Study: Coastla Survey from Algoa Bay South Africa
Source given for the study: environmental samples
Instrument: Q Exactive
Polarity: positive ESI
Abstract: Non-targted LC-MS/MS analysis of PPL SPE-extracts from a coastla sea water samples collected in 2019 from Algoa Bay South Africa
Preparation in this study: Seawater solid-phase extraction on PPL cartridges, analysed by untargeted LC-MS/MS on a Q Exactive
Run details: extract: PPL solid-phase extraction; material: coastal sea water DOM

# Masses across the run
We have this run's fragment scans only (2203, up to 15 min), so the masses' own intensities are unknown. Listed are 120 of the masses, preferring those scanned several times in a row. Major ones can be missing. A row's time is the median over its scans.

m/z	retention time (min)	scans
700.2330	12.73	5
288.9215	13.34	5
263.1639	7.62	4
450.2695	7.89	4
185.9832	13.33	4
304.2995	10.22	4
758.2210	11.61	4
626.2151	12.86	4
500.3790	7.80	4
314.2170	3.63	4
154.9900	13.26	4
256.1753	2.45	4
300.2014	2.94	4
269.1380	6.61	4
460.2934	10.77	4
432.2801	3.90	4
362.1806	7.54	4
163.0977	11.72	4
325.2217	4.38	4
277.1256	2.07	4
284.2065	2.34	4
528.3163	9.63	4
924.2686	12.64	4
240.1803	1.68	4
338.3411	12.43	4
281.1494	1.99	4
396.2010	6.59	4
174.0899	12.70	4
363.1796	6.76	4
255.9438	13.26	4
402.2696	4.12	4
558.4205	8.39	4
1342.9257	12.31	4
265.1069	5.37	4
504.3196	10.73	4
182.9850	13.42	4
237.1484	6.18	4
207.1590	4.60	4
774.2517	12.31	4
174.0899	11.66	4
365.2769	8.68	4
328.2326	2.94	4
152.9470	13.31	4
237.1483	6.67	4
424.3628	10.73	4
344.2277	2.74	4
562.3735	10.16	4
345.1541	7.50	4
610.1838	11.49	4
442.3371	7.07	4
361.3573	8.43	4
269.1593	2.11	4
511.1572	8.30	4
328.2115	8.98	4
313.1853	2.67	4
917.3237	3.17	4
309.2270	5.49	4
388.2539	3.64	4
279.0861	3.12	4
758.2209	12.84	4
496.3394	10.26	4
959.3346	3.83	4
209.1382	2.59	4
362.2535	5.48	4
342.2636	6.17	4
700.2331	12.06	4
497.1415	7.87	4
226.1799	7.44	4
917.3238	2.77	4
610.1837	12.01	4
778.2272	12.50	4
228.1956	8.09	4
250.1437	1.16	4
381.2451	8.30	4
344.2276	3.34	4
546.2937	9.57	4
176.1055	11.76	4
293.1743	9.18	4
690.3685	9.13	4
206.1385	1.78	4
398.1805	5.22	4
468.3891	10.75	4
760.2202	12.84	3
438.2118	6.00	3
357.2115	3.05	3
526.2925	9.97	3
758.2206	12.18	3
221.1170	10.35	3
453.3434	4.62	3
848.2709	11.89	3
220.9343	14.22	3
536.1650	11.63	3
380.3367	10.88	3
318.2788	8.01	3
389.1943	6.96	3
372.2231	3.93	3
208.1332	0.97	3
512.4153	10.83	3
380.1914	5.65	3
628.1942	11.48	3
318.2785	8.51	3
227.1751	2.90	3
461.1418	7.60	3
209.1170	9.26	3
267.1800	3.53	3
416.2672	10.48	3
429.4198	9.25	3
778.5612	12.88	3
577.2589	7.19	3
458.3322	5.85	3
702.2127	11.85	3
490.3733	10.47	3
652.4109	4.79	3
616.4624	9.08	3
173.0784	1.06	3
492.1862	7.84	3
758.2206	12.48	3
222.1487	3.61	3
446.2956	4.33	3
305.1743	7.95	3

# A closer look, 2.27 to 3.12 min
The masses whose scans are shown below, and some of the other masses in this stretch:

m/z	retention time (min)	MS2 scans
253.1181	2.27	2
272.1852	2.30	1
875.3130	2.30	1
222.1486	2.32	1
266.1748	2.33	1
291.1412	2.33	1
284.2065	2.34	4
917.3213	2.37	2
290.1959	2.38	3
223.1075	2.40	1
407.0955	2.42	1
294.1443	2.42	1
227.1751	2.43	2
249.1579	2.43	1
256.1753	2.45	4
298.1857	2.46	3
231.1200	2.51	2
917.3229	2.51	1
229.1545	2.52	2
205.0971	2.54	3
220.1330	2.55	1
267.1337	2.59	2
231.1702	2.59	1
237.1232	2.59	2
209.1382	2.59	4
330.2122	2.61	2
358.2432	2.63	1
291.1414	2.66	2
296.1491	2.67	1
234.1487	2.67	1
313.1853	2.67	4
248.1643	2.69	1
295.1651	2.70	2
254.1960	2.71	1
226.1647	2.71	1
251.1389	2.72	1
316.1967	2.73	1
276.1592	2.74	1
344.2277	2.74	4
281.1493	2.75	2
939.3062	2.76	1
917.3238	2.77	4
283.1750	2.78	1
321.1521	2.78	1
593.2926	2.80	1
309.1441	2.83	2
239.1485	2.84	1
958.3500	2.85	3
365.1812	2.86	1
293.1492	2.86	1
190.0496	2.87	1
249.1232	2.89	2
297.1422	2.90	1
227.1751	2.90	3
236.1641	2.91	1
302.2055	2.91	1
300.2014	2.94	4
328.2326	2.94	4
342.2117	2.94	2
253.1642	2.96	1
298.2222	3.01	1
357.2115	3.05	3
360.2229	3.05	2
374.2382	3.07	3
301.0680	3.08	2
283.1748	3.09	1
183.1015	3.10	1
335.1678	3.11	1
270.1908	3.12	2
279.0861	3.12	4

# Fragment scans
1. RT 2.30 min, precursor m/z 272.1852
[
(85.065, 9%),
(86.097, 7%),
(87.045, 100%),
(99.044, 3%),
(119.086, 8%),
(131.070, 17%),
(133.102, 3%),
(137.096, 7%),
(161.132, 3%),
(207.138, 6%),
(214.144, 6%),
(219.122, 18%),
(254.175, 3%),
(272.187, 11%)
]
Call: Best ion formula, uncertain: C14H26NO4+.
Fragment ions: m/z 272.187 C14H26NO4+ (precursor); m/z 214.144 C11H20NO3+ loss of C3H6O; m/z 207.138 C13H19O2+; m/z 137.096 C9H13O+; m/z 131.070 C6H11O3+; m/z 119.086 C9H11+; m/z 87.045 C4H7O2+; m/z 86.097 C5H12N+; m/z 85.065 C5H9O+

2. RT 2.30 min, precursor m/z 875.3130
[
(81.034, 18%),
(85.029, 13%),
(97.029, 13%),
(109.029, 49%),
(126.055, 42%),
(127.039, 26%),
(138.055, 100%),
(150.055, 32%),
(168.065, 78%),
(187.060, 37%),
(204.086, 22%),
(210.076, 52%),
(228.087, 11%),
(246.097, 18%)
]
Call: Best ion formula, uncertain: C34H55N2O24+. Likely class: Organooxygen compounds.
Fragment ions: m/z 246.097 C10H16NO6+; m/z 228.087 C10H14NO5+; m/z 210.076 C10H12NO4+; m/z 204.086 C8H14NO5+; m/z 187.060 C8H11O5+; m/z 168.065 C8H10NO3+; m/z 150.055 C8H8NO2+; m/z 138.055 C7H8NO2+; m/z 127.039 C6H7O3+; m/z 126.055 C6H8NO2+; m/z 109.029 C6H5O2+; m/z 97.029 C5H5O2+; m/z 85.029 C4H5O2+; m/z 81.034 C5H5O+

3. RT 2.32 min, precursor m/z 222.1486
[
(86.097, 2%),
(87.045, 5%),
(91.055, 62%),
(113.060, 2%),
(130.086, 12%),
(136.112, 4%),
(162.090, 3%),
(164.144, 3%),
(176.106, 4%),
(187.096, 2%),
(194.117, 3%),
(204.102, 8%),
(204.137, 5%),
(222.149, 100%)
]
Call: Ion formula C13H20NO2+; adduct and structure open.
Fragment ions: m/z 222.149 C13H20NO2+ (precursor); m/z 194.117 C11H16NO2+ loss of C2H4; m/z 164.144 C11H18N+ loss of C2H2O2; m/z 136.112 C9H14N+ loss of C4H6O2; m/z 130.086 C6H12NO2+ loss of C7H8; m/z 91.055 C7H7+; m/z 87.045 C4H7O2+

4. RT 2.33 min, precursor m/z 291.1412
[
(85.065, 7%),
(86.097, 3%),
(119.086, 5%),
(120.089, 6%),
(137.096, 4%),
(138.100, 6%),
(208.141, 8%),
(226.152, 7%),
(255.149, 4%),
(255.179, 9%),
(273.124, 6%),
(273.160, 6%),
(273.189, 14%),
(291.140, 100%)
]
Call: Small ions: 137.096 C9H13O+, 119.086 C9H11+, 86.097 C5H12N+, 85.065 C5H9O+.

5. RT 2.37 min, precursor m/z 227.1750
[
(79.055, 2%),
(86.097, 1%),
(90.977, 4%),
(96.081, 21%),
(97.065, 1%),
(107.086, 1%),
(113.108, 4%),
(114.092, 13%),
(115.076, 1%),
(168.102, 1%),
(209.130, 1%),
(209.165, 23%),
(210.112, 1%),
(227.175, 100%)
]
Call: Ion formula C12H23N2O2+; adduct and structure open.
Fragment ions: m/z 227.175 C12H23N2O2+ (precursor); m/z 209.165 C12H21N2O+ loss of H2O; m/z 114.092 C6H12NO+; m/z 113.108 C6H13N2+; m/z 97.065 C6H9O+; m/z 96.081 C6H10N+; m/z 86.097 C5H12N+; m/z 79.055 C6H7+

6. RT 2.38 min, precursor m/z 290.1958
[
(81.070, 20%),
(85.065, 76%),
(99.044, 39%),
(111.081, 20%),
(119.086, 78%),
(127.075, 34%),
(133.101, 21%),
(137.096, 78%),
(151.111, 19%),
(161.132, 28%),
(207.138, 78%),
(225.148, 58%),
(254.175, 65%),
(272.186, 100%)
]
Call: Ion formula C14H28NO5+; adduct and structure open.
Fragment ions: m/z 272.186 C14H26NO4+ loss of H2O; m/z 254.175 C14H24NO3+ loss of 2 H2O; m/z 225.148 C13H21O3+; m/z 207.138 C13H19O2+; m/z 161.132 C12H17+; m/z 151.111 C10H15O+; m/z 137.096 C9H13O+; m/z 133.101 C10H13+; m/z 127.075 C7H11O2+; m/z 119.086 C9H11+; m/z 111.081 C7H11O+; m/z 99.044 C5H7O2+; m/z 85.065 C5H9O+; m/z 81.070 C6H9+

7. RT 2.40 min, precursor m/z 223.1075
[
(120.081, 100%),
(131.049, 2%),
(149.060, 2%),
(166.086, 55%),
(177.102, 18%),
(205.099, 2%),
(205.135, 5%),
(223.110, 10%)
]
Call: Neutral formula C11H14N2O3 ([M+H]+); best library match Glycyl-L-phenylalanine, SMILES C(=O)(O)C(Cc1ccccc1)NC(=O)CN.
Fragment ions: m/z 223.110 C11H15N2O3+ (precursor); m/z 177.102 C10H13N2O+ loss of CH2O2; m/z 166.086 C9H12NO2+ from *NC(Cc1ccccc1)C(=O)O; m/z 149.060 C9H9O2+ from *C(Cc1ccccc1)C(=O)O; m/z 131.049 C9H7O+ loss of C2H8N2O2; m/z 120.081 C8H10N+ phenylalanine immonium

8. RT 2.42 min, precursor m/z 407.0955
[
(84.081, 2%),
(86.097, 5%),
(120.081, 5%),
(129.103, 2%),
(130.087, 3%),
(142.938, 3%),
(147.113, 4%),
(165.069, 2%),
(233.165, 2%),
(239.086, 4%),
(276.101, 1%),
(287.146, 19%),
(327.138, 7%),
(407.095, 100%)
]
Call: Small ions: 147.113 C6H15N2O2+, 130.087 C6H12NO2+, 129.103 C6H13N2O+, 120.081 C8H10N+, 86.097 C5H12N+, 84.081 C5H10N+.

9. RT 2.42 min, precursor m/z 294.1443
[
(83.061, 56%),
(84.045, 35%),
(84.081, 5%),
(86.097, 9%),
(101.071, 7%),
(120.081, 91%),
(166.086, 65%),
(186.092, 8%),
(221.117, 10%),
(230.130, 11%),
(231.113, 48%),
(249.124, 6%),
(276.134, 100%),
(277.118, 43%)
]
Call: Tentatively Gln-Phe, NC(=O)CCC(N)C(=O)NC(Cc1ccccc1)C(=O)O or a related isomer (C14H19N3O4, [M+H]+). Likely class: Carboxylic acids and derivatives.
Fragment ions: m/z 277.118 C14H17N2O4+ loss of NH3; m/z 276.134 C14H18N3O3+ loss of H2O; m/z 249.124 C13H17N2O3+ loss of CH3NO; m/z 231.113 C13H15N2O2+ loss of CH5NO2; m/z 230.130 C13H16N3O+ loss of CH2O2 + H2O; m/z 186.092 C12H12NO+; m/z 166.086 C9H12NO2+; m/z 120.081 C8H10N+; m/z 101.071 C4H9N2O+; m/z 86.097 C5H12N+; m/z 84.081 C5H10N+; m/z 84.045 C4H6NO+; m/z 83.061 C4H7N2+

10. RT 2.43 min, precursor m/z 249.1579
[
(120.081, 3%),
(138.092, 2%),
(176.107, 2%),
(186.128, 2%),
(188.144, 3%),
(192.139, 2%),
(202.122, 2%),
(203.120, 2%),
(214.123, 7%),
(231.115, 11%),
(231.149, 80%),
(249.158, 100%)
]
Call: Best ion formula, uncertain: C12H22N2NaO2+. Another ion of the same compound would help confirm this.

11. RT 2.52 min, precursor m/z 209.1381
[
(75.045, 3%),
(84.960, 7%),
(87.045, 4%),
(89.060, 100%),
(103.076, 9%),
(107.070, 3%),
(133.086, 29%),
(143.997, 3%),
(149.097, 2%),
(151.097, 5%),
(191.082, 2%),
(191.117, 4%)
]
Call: Ion C9H21O5+, likely [M+H]+ of C9H20O5; structure open.
Fragment ions: m/z 151.097 C6H15O4+ loss of C3H6O; m/z 133.086 C6H13O3+ loss of C3H8O2; m/z 103.076 C5H11O2+; m/z 89.060 C4H9O2+

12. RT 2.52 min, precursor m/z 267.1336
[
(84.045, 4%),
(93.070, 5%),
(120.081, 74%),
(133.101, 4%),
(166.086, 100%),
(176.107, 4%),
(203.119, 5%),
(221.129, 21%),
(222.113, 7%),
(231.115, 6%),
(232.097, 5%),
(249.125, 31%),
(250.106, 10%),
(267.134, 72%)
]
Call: Ion C13H19N2O4+, likely [M+H]+ of C13H18N2O4; structure open. Likely class: Carboxylic acids and derivatives.
Fragment ions: m/z 267.134 C13H19N2O4+ (precursor); m/z 249.125 C13H17N2O3+ loss of H2O; m/z 232.097 C13H14NO3+ loss of H2O + NH3; m/z 222.113 C12H16NO3+ loss of CH3NO; m/z 221.129 C12H17N2O2+ loss of CH2O2; m/z 203.119 C12H15N2O+ loss of CH2O2 + H2O; m/z 176.107 C11H14NO+ loss of C2H5NO3; m/z 166.086 C9H12NO2+; m/z 133.101 C10H13+; m/z 120.081 C8H10N+; m/z 93.070 C7H9+; m/z 84.045 C4H6NO+

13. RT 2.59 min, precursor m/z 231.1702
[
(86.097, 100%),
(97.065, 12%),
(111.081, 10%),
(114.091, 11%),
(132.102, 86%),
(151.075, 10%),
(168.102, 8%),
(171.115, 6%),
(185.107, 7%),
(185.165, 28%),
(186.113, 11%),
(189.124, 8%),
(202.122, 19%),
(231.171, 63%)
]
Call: Tentatively H-Ile-Val-OH, CCC(C)C(N)C(=O)NC(C(=O)O)C(C)C or a related isomer (C11H22N2O3, [M+H]+). Likely class: Carboxylic acids and derivatives.
Fragment ions: m/z 231.171 C11H23N2O3+ (precursor); m/z 189.124 C8H17N2O3+ loss of C3H6; m/z 186.113 C9H16NO3+ loss of C2H7N; m/z 185.165 C10H21N2O+ loss of CH2O2; m/z 168.102 C9H14NO2+; m/z 132.102 C6H14NO2+ loss of C5H9NO; m/z 114.091 C6H12NO+; m/z 111.081 C7H11O+; m/z 97.065 C6H9O+; m/z 86.097 C5H12N+

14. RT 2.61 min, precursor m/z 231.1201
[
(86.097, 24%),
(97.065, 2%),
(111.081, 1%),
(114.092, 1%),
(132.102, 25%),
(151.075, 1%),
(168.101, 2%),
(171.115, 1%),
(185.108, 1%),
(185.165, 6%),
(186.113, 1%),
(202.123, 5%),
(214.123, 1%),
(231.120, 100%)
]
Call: No confident match or formula.

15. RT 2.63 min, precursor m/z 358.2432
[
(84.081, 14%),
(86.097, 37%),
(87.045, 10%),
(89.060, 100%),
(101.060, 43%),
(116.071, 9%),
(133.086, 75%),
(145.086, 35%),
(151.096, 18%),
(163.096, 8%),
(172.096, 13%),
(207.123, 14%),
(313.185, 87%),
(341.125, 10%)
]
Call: Best ion formula, uncertain: C15H36NO8+.
Fragment ions: m/z 172.096 C8H14NO3+; m/z 163.096 C7H15O4+; m/z 151.096 C6H15O4+; m/z 145.086 C7H13O3+; m/z 133.086 C6H13O3+; m/z 101.060 C5H9O2+; m/z 89.060 C4H9O2+; m/z 87.045 C4H7O2+

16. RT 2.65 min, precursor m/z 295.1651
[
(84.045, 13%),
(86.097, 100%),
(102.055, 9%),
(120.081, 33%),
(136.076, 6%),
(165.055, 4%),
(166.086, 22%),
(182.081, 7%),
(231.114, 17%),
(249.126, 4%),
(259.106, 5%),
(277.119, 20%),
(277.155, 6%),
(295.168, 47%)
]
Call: Tentatively H-Leu-Tyr-OH, CC(C)CC(N)C(=O)NC(Cc1ccc(O)cc1)C(=O)O or a related isomer (C15H22N2O4, [M+H]+). Likely class: Carboxylic acids and derivatives.
Fragment ions: m/z 295.168 C15H23N2O4+ (precursor); m/z 277.155 C15H21N2O3+ loss of H2O; m/z 231.114 C13H15N2O2+; m/z 182.081 C9H12NO3+; m/z 166.086 C9H12NO2+; m/z 165.055 C9H9O3+; m/z 136.076 C8H10NO+; m/z 120.081 C8H10N+; m/z 102.055 C4H8NO2+; m/z 86.097 C5H12N+; m/z 84.045 C4H6NO+

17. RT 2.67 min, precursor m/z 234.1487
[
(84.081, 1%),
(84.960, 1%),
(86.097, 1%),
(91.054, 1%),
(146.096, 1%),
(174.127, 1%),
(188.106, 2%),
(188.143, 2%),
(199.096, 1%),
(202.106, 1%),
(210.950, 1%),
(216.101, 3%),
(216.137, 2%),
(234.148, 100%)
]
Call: Ion formula C14H20NO2+; adduct and structure open.

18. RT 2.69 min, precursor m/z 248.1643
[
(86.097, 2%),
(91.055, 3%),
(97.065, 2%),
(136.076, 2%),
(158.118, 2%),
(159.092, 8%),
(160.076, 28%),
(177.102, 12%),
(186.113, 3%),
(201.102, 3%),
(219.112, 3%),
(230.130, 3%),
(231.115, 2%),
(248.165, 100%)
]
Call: Best ion formula, uncertain: C15H22NO2+.
Fragment ions: m/z 248.165 C15H22NO2+ (precursor); m/z 160.076 C10H10NO+ loss of C5H12O; m/z 158.118 C8H16NO2+ loss of C7H6; m/z 136.076 C8H10NO+; m/z 97.065 C6H9O+; m/z 91.055 C7H7+; m/z 86.097 C5H12N+

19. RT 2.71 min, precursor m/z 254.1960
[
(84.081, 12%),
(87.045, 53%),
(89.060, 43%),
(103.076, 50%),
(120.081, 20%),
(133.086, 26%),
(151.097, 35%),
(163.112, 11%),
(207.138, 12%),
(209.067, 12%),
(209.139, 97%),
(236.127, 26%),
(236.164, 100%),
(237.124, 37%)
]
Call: Ion C11H28NO5+, likely [M+NH4]+ of C11H24O5; structure open. A better scan would help confirm this.
Fragment ions: m/z 209.139 C9H21O5+ loss of C2H7N; m/z 151.097 C6H15O4+; m/z 133.086 C6H13O3+; m/z 103.076 C5H11O2+; m/z 89.060 C4H9O2+; m/z 87.045 C4H7O2+

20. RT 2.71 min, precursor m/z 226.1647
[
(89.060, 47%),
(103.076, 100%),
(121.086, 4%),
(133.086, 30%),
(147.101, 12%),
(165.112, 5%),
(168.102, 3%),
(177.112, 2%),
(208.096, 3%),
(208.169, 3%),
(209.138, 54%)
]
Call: [M+NH4]+ of C9H20O5, probably COCCOCCOCCOCCO. Likely class: Organooxygen compounds.
Fragment ions: m/z 209.138 C9H21O5+ loss of NH3; m/z 165.112 C7H17O4+ loss of C2H7NO; m/z 147.101 C7H15O3+ from *CCOCCOCCOC; m/z 133.086 C6H13O3+; m/z 103.076 C5H11O2+ from *CCOCCOC; m/z 89.060 C4H9O2+
Chance of each structure for C9H20O5 [M+NH4]+: COCCOCCOCCOCCO (81%); not listed (19%)

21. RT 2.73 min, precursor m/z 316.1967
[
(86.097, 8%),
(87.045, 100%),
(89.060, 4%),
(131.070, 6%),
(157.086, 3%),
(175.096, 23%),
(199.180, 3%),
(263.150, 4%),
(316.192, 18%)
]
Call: Best ion formula, uncertain: C12H30NO8+.
Fragment ions: m/z 263.150 C12H23O6+ loss of 2 H2O + NH3; m/z 131.070 C6H11O3+; m/z 87.045 C4H7O2+

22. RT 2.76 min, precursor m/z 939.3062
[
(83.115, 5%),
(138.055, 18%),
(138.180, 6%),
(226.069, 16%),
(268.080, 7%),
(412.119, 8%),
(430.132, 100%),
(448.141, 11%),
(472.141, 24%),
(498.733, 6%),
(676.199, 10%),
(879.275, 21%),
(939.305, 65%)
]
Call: Best ion formula, uncertain: C36H56N2NaO25+. Another ion of the same compound would help confirm this.
Fragment ions: m/z 939.305 C36H56N2NaO25+ (precursor); m/z 879.275 C35H52NaO24+ loss of CH4N2O; m/z 676.199 C27H36N2O18+•; m/z 448.141 C25H22NO7+; m/z 412.119 C25H18NO5+; m/z 268.080 C10H15NNaO6+; m/z 226.069 C8H13NNaO5+; m/z 138.055 C7H8NO2+

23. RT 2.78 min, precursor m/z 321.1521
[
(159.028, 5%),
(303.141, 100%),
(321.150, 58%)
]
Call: No confident match or formula.

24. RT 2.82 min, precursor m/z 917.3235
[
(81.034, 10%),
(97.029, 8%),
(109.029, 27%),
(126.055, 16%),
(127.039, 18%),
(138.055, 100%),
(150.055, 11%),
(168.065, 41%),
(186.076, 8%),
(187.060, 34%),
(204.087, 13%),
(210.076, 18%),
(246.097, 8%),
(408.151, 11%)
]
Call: Best ion formula, uncertain: C36H57N2O25+.
Fragment ions: m/z 408.151 C16H26NO11+; m/z 246.097 C10H16NO6+; m/z 210.076 C10H12NO4+; m/z 204.087 C8H14NO5+; m/z 187.060 C8H11O5+; m/z 186.076 C8H12NO4+; m/z 168.065 C8H10NO3+; m/z 150.055 C8H8NO2+; m/z 138.055 C7H8NO2+; m/z 127.039 C6H7O3+; m/z 126.055 C6H8NO2+; m/z 109.029 C6H5O2+; m/z 97.029 C5H5O2+; m/z 81.034 C5H5O+

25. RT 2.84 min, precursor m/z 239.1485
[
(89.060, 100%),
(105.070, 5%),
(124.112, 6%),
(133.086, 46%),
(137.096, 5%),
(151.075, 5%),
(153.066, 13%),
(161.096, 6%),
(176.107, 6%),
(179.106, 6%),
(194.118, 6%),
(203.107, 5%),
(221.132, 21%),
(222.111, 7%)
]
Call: Formula candidates: C10H23O6+ 0.56. The first would be C10H22O6 as [M+H]+. Assuming C10H23O6+: fragments: 151.075 C9H11O2+, 137.096 C9H13O+, 133.086 C6H13O3+, 105.070 C8H9+, 89.060 C4H9O2+.

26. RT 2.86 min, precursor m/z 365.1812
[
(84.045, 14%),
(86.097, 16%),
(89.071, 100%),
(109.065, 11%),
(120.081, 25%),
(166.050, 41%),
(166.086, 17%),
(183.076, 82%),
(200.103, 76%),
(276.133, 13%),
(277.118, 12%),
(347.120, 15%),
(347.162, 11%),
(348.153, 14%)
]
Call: Likely Ala-Gln-Phe, CC(N)C(=O)NC(CCC(N)=O)C(=O)NC(Cc1ccccc1)C(=O)O or a close isomer (C17H24N4O5, [M+H]+).
Fragment ions: m/z 200.103 C8H14N3O3+; m/z 183.076 C8H11N2O3+; m/z 166.086 C9H12NO2+; m/z 166.050 C8H8NO3+; m/z 120.081 C8H10N+; m/z 109.065 C7H9O+; m/z 89.071 C3H9N2O+; m/z 86.097 C5H12N+; m/z 84.045 C4H6NO+

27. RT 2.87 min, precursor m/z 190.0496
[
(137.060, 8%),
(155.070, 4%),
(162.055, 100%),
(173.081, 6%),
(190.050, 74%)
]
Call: Tentatively Kynurenic acid, O=C(O)c1cc(=O)c2ccccc2[nH]1 (C10H7NO3, [M+H]+).
Fragment ions: m/z 190.050 C10H8NO3+ (precursor); m/z 162.055 C9H8NO2+ loss of CO
Chance of each structure for C10H7NO3 [M+H]+: Kynurenic acid, O=C(O)c1cc(=O)c2ccccc2[nH]1 (63%); 8-hydroxy-2-quinolinecarboxylic acid, O=C(O)c1ccc2cccc(O)c2n1 (6%); not listed (31%)

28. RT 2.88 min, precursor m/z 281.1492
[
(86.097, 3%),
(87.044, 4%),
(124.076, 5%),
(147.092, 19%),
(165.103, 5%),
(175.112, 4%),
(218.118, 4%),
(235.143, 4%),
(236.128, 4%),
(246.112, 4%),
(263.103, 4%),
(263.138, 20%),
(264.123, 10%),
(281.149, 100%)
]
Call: Best ion formula, uncertain: C14H21N2O4+.
Fragment ions: m/z 281.149 C14H21N2O4+ (precursor); m/z 264.123 C14H18NO4+ loss of NH3; m/z 246.112 C14H16NO3+ loss of H2O + NH3; m/z 236.128 C13H18NO3+ loss of CH3NO; m/z 218.118 C13H16NO2+ loss of CH5NO2; m/z 175.112 C12H15O+; m/z 165.103 C9H13N2O+; m/z 147.092 C9H11N2+; m/z 124.076 C7H10NO+; m/z 87.044 C4H7O2+; m/z 86.097 C5H12N+

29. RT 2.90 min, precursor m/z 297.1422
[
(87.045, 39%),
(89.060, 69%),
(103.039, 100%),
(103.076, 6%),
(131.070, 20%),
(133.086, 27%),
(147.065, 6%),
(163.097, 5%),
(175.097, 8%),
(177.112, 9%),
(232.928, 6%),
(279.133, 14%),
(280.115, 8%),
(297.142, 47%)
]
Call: Reads as magnesium adduct ion (MgC10H26N2O4Cl+).

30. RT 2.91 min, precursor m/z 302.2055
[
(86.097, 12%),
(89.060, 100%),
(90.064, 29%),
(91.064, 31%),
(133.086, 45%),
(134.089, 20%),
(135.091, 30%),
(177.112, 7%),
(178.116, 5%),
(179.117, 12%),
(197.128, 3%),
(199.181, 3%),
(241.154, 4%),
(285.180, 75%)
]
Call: Precursor loses NH3 to 285.180. Small ions: 133.086 C6H13O3+, 89.060 C4H9O2+, 86.097 C5H12N+.

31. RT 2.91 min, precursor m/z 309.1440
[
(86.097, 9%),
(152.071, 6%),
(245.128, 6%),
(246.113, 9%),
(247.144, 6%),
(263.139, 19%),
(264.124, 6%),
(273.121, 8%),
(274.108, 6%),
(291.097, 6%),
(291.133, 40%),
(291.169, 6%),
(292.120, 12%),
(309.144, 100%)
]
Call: Ion formula C15H21N2O5+; adduct and structure open.
Fragment ions: m/z 309.144 C15H21N2O5+ (precursor); m/z 274.108 C15H16NO4+ loss of H2O + NH3; m/z 264.124 C14H18NO4+ loss of CH3NO; m/z 263.139 C14H19N2O3+ loss of CH2O2; m/z 247.144 C14H19N2O2+ loss of CH2O3; m/z 246.113 C14H16NO3+ loss of CH5NO2; m/z 152.071 C8H10NO2+; m/z 86.097 C5H12N+

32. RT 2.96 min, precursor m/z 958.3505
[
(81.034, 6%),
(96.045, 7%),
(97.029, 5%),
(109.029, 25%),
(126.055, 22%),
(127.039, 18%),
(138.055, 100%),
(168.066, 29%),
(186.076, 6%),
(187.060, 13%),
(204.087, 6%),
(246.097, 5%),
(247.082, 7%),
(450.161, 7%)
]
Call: Best ion formula, uncertain: C38H60N3O25+. Another ion of the same compound would help confirm this.
Fragment ions: m/z 247.082 C10H15O7+; m/z 246.097 C10H16NO6+; m/z 204.087 C8H14NO5+; m/z 187.060 C8H11O5+; m/z 186.076 C8H12NO4+; m/z 168.066 C8H10NO3+; m/z 138.055 C7H8NO2+; m/z 127.039 C6H7O3+; m/z 126.055 C6H8NO2+; m/z 109.029 C6H5O2+; m/z 97.029 C5H5O2+; m/z 96.045 C5H6NO+; m/z 81.034 C5H5O+

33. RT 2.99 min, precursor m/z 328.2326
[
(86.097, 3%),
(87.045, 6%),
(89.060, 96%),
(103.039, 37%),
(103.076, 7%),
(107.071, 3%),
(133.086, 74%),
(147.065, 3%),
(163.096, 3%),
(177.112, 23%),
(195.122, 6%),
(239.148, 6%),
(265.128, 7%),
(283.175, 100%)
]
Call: Ion C14H34NO7+, likely [M+NH4]+ of C14H30O7; structure open. Likely class: Organooxygen compounds.
Fragment ions: m/z 283.175 C12H27O7+ loss of C2H7N; m/z 195.122 C8H19O5+; m/z 177.112 C8H17O4+; m/z 133.086 C6H13O3+; m/z 103.076 C5H11O2+; m/z 103.039 C4H7O3+; m/z 89.060 C4H9O2+; m/z 87.045 C4H7O2+
Chance of each structure for C14H30O7 [M+NH4]+: CCOCCOCCOCCOCCOCCOCCO (38%); CCC(O)COCCOCCOCCOCCOCCO (4%); not listed (58%)

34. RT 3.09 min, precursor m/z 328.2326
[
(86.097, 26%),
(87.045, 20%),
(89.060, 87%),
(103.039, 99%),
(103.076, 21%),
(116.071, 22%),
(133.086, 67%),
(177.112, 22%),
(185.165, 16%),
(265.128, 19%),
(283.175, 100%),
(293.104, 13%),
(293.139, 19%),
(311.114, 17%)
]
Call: Best ion formula, uncertain: C14H34NO7+. Likely class: Organooxygen compounds.
Fragment ions: m/z 283.175 C12H27O7+ loss of C2H7N; m/z 177.112 C8H17O4+; m/z 133.086 C6H13O3+; m/z 103.076 C5H11O2+; m/z 103.039 C4H7O3+; m/z 89.060 C4H9O2+; m/z 87.045 C4H7O2+

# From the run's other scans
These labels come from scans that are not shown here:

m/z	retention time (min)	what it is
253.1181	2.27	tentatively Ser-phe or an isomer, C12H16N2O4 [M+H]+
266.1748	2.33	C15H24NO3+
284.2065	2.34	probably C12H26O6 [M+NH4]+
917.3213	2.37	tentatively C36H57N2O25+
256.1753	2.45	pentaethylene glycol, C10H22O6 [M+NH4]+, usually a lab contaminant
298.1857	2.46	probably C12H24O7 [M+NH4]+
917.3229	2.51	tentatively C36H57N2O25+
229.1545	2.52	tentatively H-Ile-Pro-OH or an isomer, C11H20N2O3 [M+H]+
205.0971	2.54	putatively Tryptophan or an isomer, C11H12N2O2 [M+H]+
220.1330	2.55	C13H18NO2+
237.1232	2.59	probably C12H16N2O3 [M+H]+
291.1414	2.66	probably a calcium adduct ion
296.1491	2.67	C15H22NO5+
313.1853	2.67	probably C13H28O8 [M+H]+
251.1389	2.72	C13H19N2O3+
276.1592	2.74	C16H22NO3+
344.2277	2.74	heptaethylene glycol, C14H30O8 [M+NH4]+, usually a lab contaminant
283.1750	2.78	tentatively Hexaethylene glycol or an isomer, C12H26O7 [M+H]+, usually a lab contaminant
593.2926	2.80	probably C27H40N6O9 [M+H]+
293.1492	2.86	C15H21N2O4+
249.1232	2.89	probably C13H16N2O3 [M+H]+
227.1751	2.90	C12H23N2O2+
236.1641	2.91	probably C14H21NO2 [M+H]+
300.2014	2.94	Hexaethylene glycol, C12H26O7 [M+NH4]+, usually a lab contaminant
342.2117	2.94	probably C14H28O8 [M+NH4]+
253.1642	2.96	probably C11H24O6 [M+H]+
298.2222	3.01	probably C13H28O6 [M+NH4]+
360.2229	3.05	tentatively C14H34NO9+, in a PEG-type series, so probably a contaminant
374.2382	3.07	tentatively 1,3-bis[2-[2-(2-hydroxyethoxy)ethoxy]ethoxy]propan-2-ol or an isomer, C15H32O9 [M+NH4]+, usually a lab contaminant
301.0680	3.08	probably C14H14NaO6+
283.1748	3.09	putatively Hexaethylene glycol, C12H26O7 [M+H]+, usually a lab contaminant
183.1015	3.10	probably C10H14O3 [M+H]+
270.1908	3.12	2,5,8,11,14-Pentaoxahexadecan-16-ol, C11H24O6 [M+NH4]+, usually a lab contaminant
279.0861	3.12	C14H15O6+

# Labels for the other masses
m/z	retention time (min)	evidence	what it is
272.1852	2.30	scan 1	tentatively C14H26NO4+
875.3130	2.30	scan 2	tentatively C34H55N2O24+
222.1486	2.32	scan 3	C13H20NO2+
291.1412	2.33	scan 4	unassigned
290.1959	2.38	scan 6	C14H28NO5+
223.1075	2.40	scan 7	putatively Glycyl-L-phenylalanine, C11H14N2O3 [M+H]+
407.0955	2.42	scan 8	unassigned
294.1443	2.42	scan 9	tentatively Gln-Phe or an isomer, C14H19N3O4 [M+H]+
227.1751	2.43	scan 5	C12H23N2O2+
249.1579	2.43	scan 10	tentatively C12H22N2NaO2+
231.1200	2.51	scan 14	unassigned
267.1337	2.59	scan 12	probably C13H18N2O4 [M+H]+
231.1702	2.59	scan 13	tentatively H-Ile-Val-OH or an isomer, C11H22N2O3 [M+H]+
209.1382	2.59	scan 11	probably C9H20O5 [M+H]+
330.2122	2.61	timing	probably [M+NH4]+ of the molecule that gives 313.1853 (C13H28O8)
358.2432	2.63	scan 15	tentatively C15H36NO8+
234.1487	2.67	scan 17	probably C14H20NO2+
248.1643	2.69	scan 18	tentatively C15H22NO2+
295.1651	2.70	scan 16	tentatively H-Leu-Tyr-OH or an isomer, C15H22N2O4 [M+H]+
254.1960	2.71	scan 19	probably C11H24O5 [M+NH4]+
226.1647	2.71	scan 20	likely COCCOCCOCCOCCO, C9H20O5 [M+NH4]+, usually a lab contaminant
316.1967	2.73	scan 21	tentatively C12H30NO8+, in a PEG-type series, so probably a contaminant
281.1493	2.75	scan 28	tentatively C14H21N2O4+
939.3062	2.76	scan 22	tentatively C36H56N2NaO25+
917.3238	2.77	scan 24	tentatively C36H57N2O25+
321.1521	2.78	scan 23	unassigned
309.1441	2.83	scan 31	C15H21N2O5+
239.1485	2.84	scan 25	unassigned
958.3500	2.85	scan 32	tentatively C38H60N3O25+
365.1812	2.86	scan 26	likely Ala-Gln-Phe or an isomer, C17H24N4O5 [M+H]+
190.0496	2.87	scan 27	tentatively Kynurenic acid, C10H7NO3 [M+H]+
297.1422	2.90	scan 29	probably a magnesium adduct ion
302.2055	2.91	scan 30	unassigned
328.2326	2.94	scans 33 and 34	probably C14H30O7 [M+NH4]+, in a PEG-type series, so probably a contaminant
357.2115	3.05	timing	probably [M+H]+ of the molecule that gives 374.2382 (C15H32O9), usually a lab contaminant
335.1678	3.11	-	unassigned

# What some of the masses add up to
- At 2.67 min, 2 masses probably come from one molecule, C13H28O8: 313.1853 [M+H]+ and 330.2122 [M+NH4]+.
- At 3.07 min, 2 masses probably come from one molecule, tentatively 1,3-bis[2-[2-(2-hydroxyethoxy)ethoxy]ethoxy]propan-2-ol or an isomer (C15H32O9), usually a lab contaminant: 374.2382 [M+NH4]+ and 357.2115 [M+H]+.